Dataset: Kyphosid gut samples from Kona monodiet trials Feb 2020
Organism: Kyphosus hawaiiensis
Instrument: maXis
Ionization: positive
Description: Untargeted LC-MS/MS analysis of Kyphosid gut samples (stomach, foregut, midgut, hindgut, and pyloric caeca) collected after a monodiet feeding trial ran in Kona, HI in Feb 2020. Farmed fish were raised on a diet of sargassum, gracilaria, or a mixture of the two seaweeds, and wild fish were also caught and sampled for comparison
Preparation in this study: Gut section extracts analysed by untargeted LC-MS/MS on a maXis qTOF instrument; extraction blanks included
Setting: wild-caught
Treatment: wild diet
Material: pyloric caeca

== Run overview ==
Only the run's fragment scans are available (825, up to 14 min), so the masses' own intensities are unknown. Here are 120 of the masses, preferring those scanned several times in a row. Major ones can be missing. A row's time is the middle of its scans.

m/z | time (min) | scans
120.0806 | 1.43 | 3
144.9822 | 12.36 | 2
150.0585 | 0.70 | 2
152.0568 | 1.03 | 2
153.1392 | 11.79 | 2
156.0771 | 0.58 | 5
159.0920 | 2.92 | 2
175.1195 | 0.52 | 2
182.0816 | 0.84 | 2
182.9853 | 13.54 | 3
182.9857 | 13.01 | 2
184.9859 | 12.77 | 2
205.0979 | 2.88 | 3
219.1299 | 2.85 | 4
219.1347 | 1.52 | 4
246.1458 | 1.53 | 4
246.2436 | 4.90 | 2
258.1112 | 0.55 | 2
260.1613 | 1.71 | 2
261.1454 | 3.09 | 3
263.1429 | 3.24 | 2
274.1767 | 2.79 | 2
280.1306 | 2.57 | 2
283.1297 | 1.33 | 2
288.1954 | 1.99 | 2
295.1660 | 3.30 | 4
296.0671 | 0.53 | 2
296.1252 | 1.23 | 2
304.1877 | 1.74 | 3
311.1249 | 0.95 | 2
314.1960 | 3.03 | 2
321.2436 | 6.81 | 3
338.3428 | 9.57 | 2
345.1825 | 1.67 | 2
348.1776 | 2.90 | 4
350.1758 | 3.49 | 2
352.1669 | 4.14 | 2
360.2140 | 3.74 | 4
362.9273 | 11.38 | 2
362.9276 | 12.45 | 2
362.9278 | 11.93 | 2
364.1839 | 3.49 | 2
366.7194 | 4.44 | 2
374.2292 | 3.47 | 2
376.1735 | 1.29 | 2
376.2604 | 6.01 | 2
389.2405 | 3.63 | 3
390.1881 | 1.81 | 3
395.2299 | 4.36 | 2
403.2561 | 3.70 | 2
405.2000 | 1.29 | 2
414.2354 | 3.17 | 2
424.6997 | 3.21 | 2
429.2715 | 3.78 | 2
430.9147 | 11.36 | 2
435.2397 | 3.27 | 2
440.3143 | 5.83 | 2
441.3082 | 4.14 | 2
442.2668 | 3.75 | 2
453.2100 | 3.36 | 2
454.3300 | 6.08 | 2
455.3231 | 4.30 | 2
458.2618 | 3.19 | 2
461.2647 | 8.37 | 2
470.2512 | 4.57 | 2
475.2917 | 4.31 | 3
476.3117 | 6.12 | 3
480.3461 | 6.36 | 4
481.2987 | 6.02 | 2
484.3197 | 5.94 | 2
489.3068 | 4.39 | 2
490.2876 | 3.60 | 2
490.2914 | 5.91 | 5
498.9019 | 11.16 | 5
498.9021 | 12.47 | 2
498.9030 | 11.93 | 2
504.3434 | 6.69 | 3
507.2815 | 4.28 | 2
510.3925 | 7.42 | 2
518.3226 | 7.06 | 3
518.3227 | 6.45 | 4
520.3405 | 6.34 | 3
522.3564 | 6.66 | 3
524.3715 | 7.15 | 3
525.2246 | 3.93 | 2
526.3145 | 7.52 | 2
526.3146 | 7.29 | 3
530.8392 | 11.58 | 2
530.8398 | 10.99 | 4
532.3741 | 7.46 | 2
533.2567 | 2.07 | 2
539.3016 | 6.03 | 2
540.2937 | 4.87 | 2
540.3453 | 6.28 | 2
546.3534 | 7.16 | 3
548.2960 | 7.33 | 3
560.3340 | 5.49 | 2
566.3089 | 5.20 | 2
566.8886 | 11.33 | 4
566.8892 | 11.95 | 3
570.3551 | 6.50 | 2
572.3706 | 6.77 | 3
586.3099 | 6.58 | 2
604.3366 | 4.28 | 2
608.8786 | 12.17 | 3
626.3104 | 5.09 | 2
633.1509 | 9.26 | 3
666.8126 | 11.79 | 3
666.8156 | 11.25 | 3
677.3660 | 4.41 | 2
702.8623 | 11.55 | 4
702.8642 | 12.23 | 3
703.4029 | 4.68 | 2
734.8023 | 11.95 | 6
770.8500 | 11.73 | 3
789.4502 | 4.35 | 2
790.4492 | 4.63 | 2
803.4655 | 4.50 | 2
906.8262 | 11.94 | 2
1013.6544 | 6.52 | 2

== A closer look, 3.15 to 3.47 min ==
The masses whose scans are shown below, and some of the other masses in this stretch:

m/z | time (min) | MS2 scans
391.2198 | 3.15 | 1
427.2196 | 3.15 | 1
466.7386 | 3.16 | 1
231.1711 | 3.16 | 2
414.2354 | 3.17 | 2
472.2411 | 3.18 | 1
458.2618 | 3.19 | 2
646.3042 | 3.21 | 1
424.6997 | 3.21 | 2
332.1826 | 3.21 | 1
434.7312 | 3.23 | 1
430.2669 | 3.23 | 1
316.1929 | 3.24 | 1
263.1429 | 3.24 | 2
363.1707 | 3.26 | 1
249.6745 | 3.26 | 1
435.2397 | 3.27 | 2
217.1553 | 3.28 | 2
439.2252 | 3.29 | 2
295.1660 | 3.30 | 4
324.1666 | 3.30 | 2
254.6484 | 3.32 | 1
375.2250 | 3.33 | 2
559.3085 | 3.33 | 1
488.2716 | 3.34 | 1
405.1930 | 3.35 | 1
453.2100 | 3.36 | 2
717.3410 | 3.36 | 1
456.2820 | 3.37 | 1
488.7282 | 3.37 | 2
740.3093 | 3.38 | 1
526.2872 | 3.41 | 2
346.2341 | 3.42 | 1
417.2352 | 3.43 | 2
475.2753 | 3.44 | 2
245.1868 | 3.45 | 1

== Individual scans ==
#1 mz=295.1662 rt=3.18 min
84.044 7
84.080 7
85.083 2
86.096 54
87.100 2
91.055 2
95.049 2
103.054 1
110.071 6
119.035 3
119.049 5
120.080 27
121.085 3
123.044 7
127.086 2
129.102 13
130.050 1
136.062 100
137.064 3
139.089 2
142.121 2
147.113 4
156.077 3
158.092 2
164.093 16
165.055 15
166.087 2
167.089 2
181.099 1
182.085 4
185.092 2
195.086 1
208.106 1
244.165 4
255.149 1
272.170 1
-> Tentatively H-Leu-Tyr-OH, CC(C)CC(N)C(=O)NC(Cc1ccc(O)cc1)C(=O)O or a related isomer (C15H22N2O4, [M+H]+). Confidence 0.65. Likely class: Carboxylic acids and derivatives.
Peaks: 164.093 C9H12N2O+•; 147.113 C6H15N2O2+; 136.062 C7H8N2O+•; 129.102 C6H13N2O+; 123.044 C7H7O2+; 120.080 C8H10N+; 119.049 C8H7O+; 86.096 C5H12N+; 84.080 C5H10N+; 84.044 C4H6NO+
Possible structures for C15H22N2O4 [M+H]+ (probability): H-Leu-Tyr-OH, CC(C)CC(N)C(=O)NC(Cc1ccc(O)cc1)C(=O)O, p=0.10; Ile-Tyr, CCC(C)C(N)C(=O)NC(Cc1ccc(O)cc1)C(=O)O, p=0.04; something else, p=0.86

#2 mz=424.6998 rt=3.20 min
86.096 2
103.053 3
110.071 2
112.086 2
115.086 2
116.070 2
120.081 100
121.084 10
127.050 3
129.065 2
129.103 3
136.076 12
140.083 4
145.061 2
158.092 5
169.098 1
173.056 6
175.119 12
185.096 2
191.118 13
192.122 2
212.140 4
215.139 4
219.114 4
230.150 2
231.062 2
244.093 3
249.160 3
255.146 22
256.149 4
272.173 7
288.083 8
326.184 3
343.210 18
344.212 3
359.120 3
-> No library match. No formula scored well. Small ions: 136.076 C8H10NO+, 120.081 C8H10N+. Possible markers: 120.081 (phenylalanine immonium).

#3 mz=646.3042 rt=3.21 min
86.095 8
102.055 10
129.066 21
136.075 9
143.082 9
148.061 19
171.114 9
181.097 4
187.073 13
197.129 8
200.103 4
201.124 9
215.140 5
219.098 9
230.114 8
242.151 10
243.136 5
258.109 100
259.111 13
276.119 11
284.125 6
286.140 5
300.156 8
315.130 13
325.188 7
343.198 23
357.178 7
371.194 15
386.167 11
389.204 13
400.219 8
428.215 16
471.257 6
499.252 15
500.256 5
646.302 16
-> C26H44N7O12+; most likely C26H43N7O12 as [M+H]+. No structure assigned. Confidence 0.93.
Peaks: 646.302 C26H44N7O12+ (precursor); 343.198 C15H27N4O5+; 315.130 C12H19N4O6+; 243.136 C12H15N6+; 215.140 C10H19N2O3+; 201.124 C9H17N2O3+; 200.103 C8H14N3O3+; 197.129 C10H17N2O2+; 181.097 C9H13N2O2+; 136.075 C8H10NO+; 129.066 C5H9N2O2+; 102.055 C4H8NO2+; 86.095 C5H12N+

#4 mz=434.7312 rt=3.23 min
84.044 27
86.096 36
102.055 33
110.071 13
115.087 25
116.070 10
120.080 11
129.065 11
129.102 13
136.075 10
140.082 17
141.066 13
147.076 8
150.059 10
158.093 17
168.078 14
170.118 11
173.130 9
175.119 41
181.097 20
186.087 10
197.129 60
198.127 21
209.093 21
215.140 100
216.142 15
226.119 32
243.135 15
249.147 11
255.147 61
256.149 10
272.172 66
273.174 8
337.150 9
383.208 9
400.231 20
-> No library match. No formula scored well. Small ions: 147.076 C5H11N2O3+, 129.065 C5H9N2O2+, 120.080 C8H10N+, 116.070 C5H10NO2+, 115.087 C5H11N2O+, 102.055 C4H8NO2+, 86.096 C5H12N+, 84.044 C4H6NO+. Possible markers: 86.096 (leucine or isoleucine immonium), 84.044 (glutamate or glutamine fragment).

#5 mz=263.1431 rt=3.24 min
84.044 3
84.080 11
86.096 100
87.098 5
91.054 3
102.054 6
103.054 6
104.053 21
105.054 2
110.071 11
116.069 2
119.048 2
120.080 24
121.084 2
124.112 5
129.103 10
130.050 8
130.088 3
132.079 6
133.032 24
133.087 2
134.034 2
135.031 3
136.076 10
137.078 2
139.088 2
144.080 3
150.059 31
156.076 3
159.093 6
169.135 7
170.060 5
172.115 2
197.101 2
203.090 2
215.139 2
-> Tentative composition C11H23N2O3S+. The call may need more than this one scan. Confidence 0.67.
Peaks: 150.059 C5H12NO2S+; 136.076 C8H10NO+; 133.032 C5H9O2S+; 130.050 C5H8NO3+; 129.103 C6H13N2O+; 124.112 C8H14N+; 120.080 C8H10N+; 104.053 C4H10NS+; 103.054 C8H7+; 102.054 C4H8NO2+; 86.096 C5H12N+; 84.080 C5H10N+
Possible structures for C11H22N2O3S [M+H]+ (probability): Leu-met, CSCCC(NC(=O)C(N)CC(C)C)C(=O)O, p=0.11; H-Ile-Met-OH, CCC(C)C(N)C(=O)NC(CCSC)C(=O)O, p=0.04; something else, p=0.85

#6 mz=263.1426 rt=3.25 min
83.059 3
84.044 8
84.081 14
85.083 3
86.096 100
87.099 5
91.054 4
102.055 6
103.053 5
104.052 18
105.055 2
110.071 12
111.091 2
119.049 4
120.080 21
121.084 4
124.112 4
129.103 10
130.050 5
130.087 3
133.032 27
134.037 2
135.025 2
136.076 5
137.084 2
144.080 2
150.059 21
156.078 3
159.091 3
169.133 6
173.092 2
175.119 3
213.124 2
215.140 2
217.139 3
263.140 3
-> Tentative composition C11H23N2O3S+. The call may need more than this one scan. Confidence 0.63.
Peaks: 263.140 C11H23N2O3S+ (precursor); 169.133 C9H17N2O+ (loss of C2H6O2S); 133.032 C5H9O2S+; 130.050 C5H8NO3+; 129.103 C6H13N2O+; 120.080 C8H10N+; 104.052 C4H10NS+; 103.053 C8H7+; 102.055 C4H8NO2+; 86.096 C5H12N+; 84.081 C5H10N+; 84.044 C4H6NO+
Possible structures for C11H22N2O3S [M+H]+ (probability): Leu-met, CSCCC(NC(=O)C(N)CC(C)C)C(=O)O, p=0.09; H-Ile-Met-OH, CCC(C)C(N)C(=O)NC(CCSC)C(=O)O, p=0.03; something else, p=0.88

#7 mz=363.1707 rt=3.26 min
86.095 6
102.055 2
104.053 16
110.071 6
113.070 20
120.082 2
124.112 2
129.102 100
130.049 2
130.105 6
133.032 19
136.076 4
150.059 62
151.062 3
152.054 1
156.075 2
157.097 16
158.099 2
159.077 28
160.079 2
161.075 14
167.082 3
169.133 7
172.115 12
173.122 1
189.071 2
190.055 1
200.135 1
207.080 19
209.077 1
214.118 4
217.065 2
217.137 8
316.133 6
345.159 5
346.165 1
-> C14H27N4O5S+; most likely C14H26N4O5S as [M+H]+. No structure assigned. Confidence 0.95.
Peaks: 345.159 C14H25N4O4S+ (loss of H2O); 316.133 C13H22N3O4S+ (loss of CH5NO); 217.137 C10H21N2OS+; 214.118 C9H16N3O3+; 207.080 C7H15N2O3S+; 172.115 C9H18NS+; 169.133 C9H17N2O+; 161.075 C6H13N2OS+; 159.077 C6H11N2O3+; 157.097 C7H13N2O2+; 150.059 C5H12NO2S+; 136.076 C8H10NO+; 133.032 C5H9O2S+; 129.102 C6H13N2O+; 113.070 C5H9N2O+; 110.071 C5H8N3+; 104.053 C4H10NS+; 86.095 C5H12N+
Possible structures for C14H26N4O5S [M+H]+ (probability): CSCCC(NC(=O)CNC(=O)C(NC(=O)CN)C(C)C)C(=O)O (in silico), p=0.17; something else, p=0.83

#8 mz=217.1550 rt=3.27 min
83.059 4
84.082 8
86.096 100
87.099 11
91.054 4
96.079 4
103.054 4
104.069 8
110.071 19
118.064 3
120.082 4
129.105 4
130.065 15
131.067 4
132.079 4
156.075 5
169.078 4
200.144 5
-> C10H21N2O3+; most likely C10H20N2O3 as [M+H]+. No structure assigned. Confidence 0.83. Likely class: Carboxylic acids and derivatives.
Peaks: 103.054 C8H7+; 86.096 C5H12N+; 84.082 C5H10N+

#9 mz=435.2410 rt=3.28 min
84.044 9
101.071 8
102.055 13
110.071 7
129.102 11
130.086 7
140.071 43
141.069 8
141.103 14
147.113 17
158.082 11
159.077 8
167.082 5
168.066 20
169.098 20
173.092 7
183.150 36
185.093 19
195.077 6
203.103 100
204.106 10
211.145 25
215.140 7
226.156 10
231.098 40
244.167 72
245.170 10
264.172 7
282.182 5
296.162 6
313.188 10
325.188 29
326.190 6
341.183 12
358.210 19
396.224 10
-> Probably not a sample metabolite as such: magnesium adduct ion, MgC15H38N3O8Na+. Confidence 0.59.

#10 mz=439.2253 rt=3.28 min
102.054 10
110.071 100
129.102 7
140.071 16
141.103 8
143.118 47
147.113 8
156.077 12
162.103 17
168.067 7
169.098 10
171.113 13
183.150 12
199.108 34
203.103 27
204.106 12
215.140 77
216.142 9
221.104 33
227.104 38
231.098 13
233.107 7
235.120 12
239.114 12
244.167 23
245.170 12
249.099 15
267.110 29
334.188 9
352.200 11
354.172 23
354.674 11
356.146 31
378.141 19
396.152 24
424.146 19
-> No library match. No formula scored well. Small ions: 143.118 C7H15N2O+, 140.071 C7H10NO2+, 129.102 C6H13N2O+, 102.054 C4H8NO2+.

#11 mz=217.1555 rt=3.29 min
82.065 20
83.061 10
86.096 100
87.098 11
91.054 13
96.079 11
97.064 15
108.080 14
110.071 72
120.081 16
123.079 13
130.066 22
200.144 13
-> C10H21N2O3+; most likely C10H20N2O3 as [M+H]+. No structure assigned. Confidence 0.77. Likely class: Carboxylic acids and derivatives. A better scan would help confirm this.
Peaks: 120.081 C8H10N+; 108.080 C7H10N+; 97.064 C6H9O+; 91.054 C7H7+; 86.096 C5H12N+; 83.061 C4H7N2+; 82.065 C5H8N+

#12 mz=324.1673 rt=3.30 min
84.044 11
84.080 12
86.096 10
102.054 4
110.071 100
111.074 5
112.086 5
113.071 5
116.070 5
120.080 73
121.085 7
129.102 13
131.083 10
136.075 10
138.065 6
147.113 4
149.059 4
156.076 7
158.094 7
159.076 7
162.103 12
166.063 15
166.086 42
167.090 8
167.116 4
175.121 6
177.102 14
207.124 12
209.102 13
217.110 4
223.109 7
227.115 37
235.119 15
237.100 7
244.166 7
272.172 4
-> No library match. Candidate ion formulas, none certain: C14H22N5O4+, score 0.26. Small ions: 156.076 C6H10N3O2+, 129.102 C6H13N2O+, 120.080 C8H10N+, 86.096 C5H12N+, 84.044 C4H6NO+. Possible markers: 120.080 (phenylalanine immonium).

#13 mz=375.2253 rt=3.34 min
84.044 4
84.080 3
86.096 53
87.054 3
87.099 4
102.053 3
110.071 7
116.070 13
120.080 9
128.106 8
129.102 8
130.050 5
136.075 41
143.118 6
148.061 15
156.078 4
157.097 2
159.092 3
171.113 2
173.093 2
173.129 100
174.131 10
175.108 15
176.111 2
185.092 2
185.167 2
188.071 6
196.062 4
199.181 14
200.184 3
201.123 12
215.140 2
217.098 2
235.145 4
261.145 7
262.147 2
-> C16H31N4O6+; most likely C16H30N4O6 as [M+H]+. No structure assigned. A better scan would help confirm this. Confidence 0.90.
Peaks: 261.145 C11H21N2O5+; 201.123 C9H17N2O3+; 188.071 C11H10NO2+; 175.108 C7H15N2O3+; 173.129 C8H17N2O2+; 148.061 C5H10NO4+; 143.118 C7H15N2O+; 136.075 C8H10NO+; 130.050 C5H8NO3+; 129.102 C6H13N2O+; 128.106 C7H14NO+; 120.080 C8H10N+; 116.070 C5H10NO2+; 110.071 C5H8N3+; 86.096 C5H12N+; 84.044 C4H6NO+

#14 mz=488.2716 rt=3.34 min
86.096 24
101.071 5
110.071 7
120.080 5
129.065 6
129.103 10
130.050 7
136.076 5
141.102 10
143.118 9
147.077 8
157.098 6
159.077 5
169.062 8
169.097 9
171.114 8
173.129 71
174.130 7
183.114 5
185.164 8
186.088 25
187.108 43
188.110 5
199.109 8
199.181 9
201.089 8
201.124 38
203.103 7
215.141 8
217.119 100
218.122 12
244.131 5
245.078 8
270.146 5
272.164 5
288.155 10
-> Tentative composition C21H38N5O8+. The call may need more than this one scan. Confidence 0.54.
Peaks: 288.155 C12H22N3O5+; 217.119 C9H17N2O4+; 203.103 C8H15N2O4+; 201.124 C9H17N2O3+; 199.181 C11H23N2O+; 187.108 C8H15N2O3+; 185.164 C10H21N2O+; 173.129 C8H17N2O2+; 169.097 C8H13N2O2+; 159.077 C6H11N2O3+; 143.118 C7H15N2O+; 141.102 C7H13N2O+; 136.076 C8H10NO+; 130.050 C5H8NO3+; 129.103 C6H13N2O+; 129.065 C5H9N2O2+; 120.080 C8H10N+; 110.071 C5H8N3+; 101.071 C4H9N2O+; 86.096 C5H12N+

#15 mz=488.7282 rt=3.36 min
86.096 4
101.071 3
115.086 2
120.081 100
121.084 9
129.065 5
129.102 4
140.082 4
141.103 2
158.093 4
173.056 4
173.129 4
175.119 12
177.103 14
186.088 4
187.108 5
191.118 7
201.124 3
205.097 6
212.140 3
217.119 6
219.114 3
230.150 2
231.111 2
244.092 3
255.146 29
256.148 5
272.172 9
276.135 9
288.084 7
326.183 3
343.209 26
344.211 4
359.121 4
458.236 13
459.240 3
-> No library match. No formula scored well. Small ions: 129.065 C5H9N2O2+, 120.081 C8H10N+. Possible markers: 120.081 (phenylalanine immonium).

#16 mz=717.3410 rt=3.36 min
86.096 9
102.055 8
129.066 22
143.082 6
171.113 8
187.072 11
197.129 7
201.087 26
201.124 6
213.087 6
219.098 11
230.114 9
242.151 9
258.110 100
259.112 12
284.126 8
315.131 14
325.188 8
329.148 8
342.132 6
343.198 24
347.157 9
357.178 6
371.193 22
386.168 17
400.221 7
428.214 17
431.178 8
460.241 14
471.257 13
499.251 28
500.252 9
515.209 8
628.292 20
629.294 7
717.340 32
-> C29H49N8O13+; most likely C29H48N8O13 as [M+H]+. No structure assigned. Confidence 0.92. Likely class: Polypeptides.
Peaks: 717.340 C29H49N8O13+ (precursor); 628.292 C26H42N7O11+ (loss of C3H7NO2); 284.126 C13H14N7O+; 258.110 C11H12N7O+; 201.124 C9H17N2O3+; 197.129 C10H17N2O2+; 171.113 C8H15N2O2+; 143.082 C6H11N2O2+; 129.066 C5H9N2O2+; 102.055 C4H8NO2+; 86.096 C5H12N+

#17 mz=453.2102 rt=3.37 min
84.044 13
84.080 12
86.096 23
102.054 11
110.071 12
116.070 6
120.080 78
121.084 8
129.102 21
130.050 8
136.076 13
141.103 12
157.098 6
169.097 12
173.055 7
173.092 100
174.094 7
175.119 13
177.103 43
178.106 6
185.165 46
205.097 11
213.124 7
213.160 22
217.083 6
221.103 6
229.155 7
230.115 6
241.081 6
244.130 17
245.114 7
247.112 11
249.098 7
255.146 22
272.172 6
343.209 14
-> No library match. No formula scored well. Losses from the precursor: C12H20O10 to 129.102. Small ions: 141.103 C7H13N2O+, 136.076 C8H10NO+, 130.050 C5H8NO3+, 129.102 C6H13N2O+, 120.080 C8H10N+, 116.070 C5H10NO2+, 86.096 C5H12N+, 84.080 C5H10N+, 84.044 C4H6NO+. Possible markers: 120.080 (phenylalanine immonium).

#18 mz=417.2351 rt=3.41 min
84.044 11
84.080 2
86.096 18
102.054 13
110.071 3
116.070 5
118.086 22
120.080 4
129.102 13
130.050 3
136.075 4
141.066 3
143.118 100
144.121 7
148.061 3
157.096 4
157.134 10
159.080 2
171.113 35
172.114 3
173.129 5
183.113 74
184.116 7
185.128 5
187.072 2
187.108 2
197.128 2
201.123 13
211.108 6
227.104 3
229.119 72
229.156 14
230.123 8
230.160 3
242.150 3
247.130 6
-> C18H33N4O7+; most likely C18H32N4O7 as [M+H]+. No structure assigned. Confidence 0.98.
Peaks: 229.156 C14H19N3+•; 229.119 C10H17N2O4+; 211.108 C10H15N2O3+; 201.123 C9H17N2O3+; 185.128 C9H17N2O2+; 183.113 C9H15N2O2+; 173.129 C8H17N2O2+; 171.113 C8H15N2O2+; 157.134 C8H17N2O+; 157.096 C7H13N2O2+; 143.118 C7H15N2O+; 129.102 C6H13N2O+; 120.080 C8H10N+; 118.086 C5H12NO2+; 116.070 C5H10NO2+; 102.054 C4H8NO2+; 86.096 C5H12N+; 84.044 C4H6NO+

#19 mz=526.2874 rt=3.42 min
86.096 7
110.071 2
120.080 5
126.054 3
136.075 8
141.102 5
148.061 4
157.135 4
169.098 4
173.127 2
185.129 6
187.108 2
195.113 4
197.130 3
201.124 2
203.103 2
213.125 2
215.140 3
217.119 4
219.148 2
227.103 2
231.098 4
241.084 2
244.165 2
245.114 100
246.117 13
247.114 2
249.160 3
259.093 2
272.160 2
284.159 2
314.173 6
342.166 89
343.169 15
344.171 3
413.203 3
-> C24H40N5O8+; most likely C24H39N5O8 as [M+H]+. No structure assigned. Confidence 0.72.
Peaks: 342.166 C15H24N3O6+; 245.114 C10H17N2O5+; 195.113 C10H15N2O2+; 185.129 C9H17N2O2+; 141.102 C7H13N2O+; 136.075 C8H10NO+; 120.080 C8H10N+; 86.096 C5H12N+
Possible structures for C24H39N5O8 [M+H]+ (probability): CCC(C)C(N)C(=O)NC(C)C(=O)N1CCCC1C(=O)N1CCCC1C(=O)NC(CCC(=O)O)C(=O)O, p=0.21; CCC(C)C(NC(=O)C(C)N)C(=O)N1CCCC1C(=O)N1CCCC1C(=O)NC(CCC(=O)O)C(=O)O (in silico), p=0.04; CC(C)CC(NC(=O)C(C)N)C(=O)N1CCCC1C(=O)N1CCCC1C(=O)NC(CCC(=O)O)C(=O)O (in silico), p=0.04; something else, p=0.71

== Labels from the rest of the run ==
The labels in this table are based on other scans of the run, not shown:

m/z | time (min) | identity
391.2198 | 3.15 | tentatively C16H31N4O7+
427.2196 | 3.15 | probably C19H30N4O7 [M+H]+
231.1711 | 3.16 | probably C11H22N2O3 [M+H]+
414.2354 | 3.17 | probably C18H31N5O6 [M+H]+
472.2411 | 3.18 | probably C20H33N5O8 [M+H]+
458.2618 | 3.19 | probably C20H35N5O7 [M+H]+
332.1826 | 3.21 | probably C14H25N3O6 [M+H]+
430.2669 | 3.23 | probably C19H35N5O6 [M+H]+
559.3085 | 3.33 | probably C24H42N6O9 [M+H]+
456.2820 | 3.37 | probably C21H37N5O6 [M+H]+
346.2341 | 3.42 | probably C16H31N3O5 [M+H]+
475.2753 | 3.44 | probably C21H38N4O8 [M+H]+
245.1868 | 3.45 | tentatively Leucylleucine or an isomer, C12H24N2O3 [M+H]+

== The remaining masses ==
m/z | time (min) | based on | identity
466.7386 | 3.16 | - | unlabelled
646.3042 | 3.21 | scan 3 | probably C26H43N7O12 [M+H]+
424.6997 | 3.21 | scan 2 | unlabelled
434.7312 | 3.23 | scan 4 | unlabelled
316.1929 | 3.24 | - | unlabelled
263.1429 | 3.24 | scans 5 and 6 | tentatively C11H23N2O3S+
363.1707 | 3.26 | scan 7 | probably C14H26N4O5S [M+H]+
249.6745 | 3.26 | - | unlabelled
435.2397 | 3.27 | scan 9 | probably a magnesium adduct ion
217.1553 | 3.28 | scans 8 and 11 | probably C10H20N2O3 [M+H]+
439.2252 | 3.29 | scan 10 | unlabelled
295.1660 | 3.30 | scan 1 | tentatively H-Leu-Tyr-OH or an isomer, C15H22N2O4 [M+H]+
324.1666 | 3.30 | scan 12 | unlabelled
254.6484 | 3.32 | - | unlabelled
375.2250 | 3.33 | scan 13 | probably C16H30N4O6 [M+H]+
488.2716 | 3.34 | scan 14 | tentatively C21H38N5O8+
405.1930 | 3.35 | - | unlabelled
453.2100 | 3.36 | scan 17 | unlabelled
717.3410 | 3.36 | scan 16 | probably C29H48N8O13 [M+H]+
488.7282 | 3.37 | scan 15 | unlabelled
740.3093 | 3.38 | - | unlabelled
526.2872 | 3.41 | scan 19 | probably C24H39N5O8 [M+H]+
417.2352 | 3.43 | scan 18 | probably C18H32N4O7 [M+H]+